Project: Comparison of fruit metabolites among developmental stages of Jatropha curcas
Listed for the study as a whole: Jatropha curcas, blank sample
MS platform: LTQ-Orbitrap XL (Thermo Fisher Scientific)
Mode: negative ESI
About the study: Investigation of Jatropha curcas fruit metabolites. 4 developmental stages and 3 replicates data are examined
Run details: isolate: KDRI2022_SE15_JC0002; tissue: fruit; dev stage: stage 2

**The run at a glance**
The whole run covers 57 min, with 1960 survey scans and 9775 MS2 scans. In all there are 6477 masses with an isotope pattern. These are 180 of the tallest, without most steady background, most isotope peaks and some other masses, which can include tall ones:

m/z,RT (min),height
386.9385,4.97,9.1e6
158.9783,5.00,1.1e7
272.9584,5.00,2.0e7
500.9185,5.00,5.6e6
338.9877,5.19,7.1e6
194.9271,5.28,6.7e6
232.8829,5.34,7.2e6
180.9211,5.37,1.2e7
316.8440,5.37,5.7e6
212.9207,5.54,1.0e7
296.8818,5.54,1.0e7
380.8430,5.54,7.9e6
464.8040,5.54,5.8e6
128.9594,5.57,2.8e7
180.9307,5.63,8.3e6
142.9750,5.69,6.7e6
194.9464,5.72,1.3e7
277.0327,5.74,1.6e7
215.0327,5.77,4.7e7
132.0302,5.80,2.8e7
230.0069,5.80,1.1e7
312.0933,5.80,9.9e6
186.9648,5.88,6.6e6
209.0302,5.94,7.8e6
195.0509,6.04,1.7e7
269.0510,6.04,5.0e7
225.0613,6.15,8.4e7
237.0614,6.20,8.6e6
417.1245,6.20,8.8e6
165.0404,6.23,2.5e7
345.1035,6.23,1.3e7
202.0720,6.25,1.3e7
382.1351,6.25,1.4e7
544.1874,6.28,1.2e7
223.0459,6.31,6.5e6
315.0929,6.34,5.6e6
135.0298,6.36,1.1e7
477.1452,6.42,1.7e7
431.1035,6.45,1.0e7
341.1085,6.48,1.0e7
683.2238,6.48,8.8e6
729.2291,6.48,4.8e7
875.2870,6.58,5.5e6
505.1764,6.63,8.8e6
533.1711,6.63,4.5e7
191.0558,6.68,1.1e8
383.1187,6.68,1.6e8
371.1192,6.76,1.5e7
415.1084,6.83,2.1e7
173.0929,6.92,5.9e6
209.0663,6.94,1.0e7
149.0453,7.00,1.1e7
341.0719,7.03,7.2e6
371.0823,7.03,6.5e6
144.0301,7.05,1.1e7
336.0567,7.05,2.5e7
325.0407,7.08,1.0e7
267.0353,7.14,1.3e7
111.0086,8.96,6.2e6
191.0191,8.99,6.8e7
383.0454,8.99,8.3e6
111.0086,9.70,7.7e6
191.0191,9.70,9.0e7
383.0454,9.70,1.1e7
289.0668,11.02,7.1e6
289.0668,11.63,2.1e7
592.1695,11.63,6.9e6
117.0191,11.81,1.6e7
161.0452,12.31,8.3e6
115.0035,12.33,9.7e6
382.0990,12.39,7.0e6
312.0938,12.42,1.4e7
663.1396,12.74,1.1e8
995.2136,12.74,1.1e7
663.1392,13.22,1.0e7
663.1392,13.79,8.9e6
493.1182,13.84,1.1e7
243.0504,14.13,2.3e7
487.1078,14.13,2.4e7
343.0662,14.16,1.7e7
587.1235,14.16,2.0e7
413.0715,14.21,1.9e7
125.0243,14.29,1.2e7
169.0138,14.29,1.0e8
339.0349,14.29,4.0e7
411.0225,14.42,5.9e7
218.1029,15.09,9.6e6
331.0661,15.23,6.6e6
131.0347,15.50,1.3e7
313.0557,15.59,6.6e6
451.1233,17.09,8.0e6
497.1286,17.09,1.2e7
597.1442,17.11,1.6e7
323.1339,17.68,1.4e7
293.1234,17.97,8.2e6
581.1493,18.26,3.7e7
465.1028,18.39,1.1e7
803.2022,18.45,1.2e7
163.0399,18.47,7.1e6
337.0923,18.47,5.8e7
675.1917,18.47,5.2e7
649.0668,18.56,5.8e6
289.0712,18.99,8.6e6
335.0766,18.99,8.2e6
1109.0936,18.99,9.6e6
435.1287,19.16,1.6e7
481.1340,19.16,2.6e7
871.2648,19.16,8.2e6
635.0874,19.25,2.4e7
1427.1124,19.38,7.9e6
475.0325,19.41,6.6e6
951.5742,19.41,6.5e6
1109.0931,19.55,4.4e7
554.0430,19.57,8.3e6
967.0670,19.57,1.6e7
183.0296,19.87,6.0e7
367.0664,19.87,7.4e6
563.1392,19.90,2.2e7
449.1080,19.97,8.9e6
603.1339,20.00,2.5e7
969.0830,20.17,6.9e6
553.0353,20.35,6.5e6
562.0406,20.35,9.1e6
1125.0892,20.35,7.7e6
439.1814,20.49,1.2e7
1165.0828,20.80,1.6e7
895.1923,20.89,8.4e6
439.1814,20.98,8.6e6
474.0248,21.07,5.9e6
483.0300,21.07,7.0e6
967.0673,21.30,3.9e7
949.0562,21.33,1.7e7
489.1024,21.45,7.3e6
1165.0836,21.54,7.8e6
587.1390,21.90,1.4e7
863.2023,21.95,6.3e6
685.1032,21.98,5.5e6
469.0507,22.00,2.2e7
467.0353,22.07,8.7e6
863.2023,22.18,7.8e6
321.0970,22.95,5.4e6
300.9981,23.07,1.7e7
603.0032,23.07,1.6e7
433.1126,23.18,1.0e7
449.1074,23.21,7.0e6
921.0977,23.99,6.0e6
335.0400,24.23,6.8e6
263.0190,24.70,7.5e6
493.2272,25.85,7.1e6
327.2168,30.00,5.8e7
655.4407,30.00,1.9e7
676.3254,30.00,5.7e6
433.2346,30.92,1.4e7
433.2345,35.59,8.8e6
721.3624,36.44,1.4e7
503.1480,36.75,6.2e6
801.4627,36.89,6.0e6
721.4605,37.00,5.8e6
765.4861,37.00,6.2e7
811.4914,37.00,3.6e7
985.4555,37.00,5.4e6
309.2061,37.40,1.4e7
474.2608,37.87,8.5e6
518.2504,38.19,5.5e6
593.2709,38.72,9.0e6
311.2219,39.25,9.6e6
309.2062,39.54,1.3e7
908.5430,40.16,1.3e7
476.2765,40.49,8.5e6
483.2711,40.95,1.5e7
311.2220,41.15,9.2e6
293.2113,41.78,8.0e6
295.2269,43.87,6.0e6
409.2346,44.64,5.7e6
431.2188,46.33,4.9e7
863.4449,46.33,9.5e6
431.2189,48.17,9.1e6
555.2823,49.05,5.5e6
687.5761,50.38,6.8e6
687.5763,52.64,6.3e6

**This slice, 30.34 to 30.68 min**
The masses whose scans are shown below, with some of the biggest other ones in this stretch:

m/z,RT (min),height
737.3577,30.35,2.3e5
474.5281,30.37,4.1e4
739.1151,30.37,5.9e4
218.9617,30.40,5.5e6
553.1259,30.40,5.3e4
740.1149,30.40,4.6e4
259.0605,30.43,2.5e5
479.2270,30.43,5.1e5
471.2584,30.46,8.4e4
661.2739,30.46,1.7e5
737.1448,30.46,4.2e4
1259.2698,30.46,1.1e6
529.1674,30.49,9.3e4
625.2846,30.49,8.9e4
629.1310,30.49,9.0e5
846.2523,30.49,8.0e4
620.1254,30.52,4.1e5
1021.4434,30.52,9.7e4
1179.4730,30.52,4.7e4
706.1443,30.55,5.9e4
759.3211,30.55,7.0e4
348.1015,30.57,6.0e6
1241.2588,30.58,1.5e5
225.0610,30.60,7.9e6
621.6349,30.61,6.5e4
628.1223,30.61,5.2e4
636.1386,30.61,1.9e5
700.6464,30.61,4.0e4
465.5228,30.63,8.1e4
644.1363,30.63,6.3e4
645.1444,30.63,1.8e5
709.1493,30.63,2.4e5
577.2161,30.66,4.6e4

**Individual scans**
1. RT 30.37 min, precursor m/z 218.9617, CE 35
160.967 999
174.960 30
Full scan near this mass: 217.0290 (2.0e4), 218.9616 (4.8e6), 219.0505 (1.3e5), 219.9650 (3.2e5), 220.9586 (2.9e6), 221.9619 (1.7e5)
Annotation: Ion formula C8H5Cl2O3-; adduct and structure open. A better scan would help confirm this. Much of the strong signal is not assigned to this ion.

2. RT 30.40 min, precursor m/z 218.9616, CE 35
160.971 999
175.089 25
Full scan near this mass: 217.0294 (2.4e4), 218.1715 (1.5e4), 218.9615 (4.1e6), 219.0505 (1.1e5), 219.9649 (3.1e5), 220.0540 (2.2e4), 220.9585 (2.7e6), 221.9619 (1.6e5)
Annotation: Tentative composition C8H5Cl2O3-. Much of the strong signal is not assigned to this ion.

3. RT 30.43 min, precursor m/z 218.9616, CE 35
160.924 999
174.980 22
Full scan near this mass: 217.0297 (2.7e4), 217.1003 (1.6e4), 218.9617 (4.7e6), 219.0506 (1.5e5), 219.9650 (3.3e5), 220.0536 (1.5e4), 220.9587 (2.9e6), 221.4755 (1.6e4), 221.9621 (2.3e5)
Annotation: Tentative composition C8H5Cl2O3-. A better scan would help confirm this. Much of the strong signal is not assigned to this ion.

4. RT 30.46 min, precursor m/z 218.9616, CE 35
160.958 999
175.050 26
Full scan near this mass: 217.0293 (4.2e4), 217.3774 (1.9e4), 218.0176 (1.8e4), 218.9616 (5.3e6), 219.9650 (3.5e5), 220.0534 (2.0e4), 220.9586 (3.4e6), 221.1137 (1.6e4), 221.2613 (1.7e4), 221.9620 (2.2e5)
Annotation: Tentatively 2,4-Dichlorophenoxyacetic acid, O=C(O)COc1ccc(Cl)cc1Cl or a related isomer (C8H6Cl2O3, [M-H]-).
Peak assignments: m/z 160.958 C6H3Cl2O- loss of C2H2O2
Structure candidates for C8H6Cl2O3 [M-H]-, most likely first: 2,4-Dichlorophenoxyacetic acid, O=C(O)COc1ccc(Cl)cc1Cl, p=0.33; 3,4-dichlorophenoxyacetic acid, O=C(O)COc1ccc(Cl)c(Cl)c1, p=0.04; other, p=0.63

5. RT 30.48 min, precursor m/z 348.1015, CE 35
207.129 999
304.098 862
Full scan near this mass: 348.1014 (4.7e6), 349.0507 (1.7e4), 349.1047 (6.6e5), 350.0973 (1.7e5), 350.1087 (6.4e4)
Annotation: Tentative composition C16H18N3O4S-. A better scan would help confirm this. Much of the strong signal is not assigned to this ion.

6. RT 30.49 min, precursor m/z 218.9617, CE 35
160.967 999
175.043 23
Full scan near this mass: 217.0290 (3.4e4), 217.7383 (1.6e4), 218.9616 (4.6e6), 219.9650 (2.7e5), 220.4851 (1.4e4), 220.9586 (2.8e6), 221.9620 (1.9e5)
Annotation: Tentative composition C8H5Cl2O3-. Much of the strong signal is not assigned to this ion.

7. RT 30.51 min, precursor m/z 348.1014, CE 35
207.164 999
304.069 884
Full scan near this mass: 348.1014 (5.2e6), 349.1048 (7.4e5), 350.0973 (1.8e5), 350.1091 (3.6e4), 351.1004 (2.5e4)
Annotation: Tentative composition C16H18N3O4S-. A better scan would help confirm this. Much of the strong signal is not assigned to this ion.

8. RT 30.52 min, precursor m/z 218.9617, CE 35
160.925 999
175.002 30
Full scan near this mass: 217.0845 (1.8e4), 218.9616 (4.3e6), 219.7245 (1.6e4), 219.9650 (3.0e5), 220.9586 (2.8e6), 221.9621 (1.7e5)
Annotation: Tentative composition C8H5Cl2O3-. A better scan would help confirm this. Much of the strong signal is not assigned to this ion.

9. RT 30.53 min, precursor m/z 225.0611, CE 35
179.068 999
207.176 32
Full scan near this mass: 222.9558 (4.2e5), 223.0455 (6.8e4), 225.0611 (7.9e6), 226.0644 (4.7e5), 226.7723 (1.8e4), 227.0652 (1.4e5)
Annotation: Tentative composition C7H13O8-. A better scan would help confirm this. Much of the strong signal is not assigned to this ion.

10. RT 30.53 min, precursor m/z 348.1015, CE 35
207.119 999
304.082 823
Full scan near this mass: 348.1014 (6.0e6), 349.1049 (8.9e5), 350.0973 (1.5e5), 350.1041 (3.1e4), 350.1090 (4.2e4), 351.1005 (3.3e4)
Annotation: Tentative composition C16H18N3O4S-. A better scan would help confirm this. Much of the strong signal is not assigned to this ion.

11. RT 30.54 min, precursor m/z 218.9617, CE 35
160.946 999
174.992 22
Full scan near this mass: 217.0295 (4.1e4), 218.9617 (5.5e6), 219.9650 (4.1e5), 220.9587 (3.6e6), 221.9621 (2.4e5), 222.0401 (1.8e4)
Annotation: Tentative composition C8H5Cl2O3-. A better scan would help confirm this. Much of the strong signal is not assigned to this ion.

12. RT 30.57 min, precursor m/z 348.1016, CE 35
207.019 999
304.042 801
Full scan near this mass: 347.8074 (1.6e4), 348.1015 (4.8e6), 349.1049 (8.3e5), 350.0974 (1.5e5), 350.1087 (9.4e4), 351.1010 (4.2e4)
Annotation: Tentative composition C16H18N3O4S-. A better scan would help confirm this. Much of the strong signal is not assigned to this ion.

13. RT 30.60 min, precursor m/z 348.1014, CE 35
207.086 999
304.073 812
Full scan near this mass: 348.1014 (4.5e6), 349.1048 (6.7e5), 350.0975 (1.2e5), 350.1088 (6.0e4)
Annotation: Tentatively Ampicillin, CC1(C)SC2C(NC(=O)C(N)c3ccccc3)C(=O)N2C1C(=O)O or a related isomer (C16H19N3O4S, [M-H]-). A better scan would help confirm this.
Peak assignments: m/z 304.073 C14H14N3O3S- loss of C2H4O; m/z 207.086 C12H15OS- loss of C4H3N3O3

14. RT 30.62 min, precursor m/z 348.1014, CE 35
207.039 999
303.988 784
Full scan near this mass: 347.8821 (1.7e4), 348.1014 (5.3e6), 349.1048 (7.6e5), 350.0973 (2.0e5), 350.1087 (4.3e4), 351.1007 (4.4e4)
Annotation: Tentatively Ampicillin, CC1(C)SC2C(NC(=O)C(N)c3ccccc3)C(=O)N2C1C(=O)O or a related isomer (C16H19N3O4S, [M-H]-). A better scan would help confirm this.
Peak assignments: m/z 207.039 C9H7N2O4- loss of C7H11NS

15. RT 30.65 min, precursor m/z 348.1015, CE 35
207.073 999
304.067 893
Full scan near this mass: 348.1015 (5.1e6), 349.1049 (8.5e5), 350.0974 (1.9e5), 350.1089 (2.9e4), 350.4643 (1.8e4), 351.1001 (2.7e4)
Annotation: Tentatively Ampicillin, CC1(C)SC2C(NC(=O)C(N)c3ccccc3)C(=O)N2C1C(=O)O or a related isomer (C16H19N3O4S, [M-H]-). A better scan would help confirm this.
Peak assignments: m/z 304.067 C15H14NO4S- loss of CH4N2

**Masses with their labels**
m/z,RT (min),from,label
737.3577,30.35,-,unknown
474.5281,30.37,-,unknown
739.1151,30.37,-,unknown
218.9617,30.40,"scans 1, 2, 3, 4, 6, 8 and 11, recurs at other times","tentatively 2,4-Dichlorophenoxyacetic acid or an isomer, C8H6Cl2O3 [M-H]- (perhaps background, or a peak's tail)"
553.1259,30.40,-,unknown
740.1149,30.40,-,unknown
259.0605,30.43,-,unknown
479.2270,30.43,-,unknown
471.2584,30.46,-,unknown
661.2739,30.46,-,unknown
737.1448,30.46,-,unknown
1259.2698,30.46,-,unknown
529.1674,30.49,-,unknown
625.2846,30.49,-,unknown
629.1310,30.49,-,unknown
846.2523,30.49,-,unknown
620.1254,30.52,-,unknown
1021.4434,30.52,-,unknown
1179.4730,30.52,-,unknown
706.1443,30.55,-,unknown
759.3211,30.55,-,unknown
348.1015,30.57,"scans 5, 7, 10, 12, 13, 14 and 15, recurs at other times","tentatively Ampicillin or an isomer, C16H19N3O4S [M-H]- (perhaps background, or a peak's tail)"
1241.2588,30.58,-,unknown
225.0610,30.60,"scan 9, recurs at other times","tentatively C7H13O8- (the spectrum may be mixed) (perhaps background, or a peak's tail)"
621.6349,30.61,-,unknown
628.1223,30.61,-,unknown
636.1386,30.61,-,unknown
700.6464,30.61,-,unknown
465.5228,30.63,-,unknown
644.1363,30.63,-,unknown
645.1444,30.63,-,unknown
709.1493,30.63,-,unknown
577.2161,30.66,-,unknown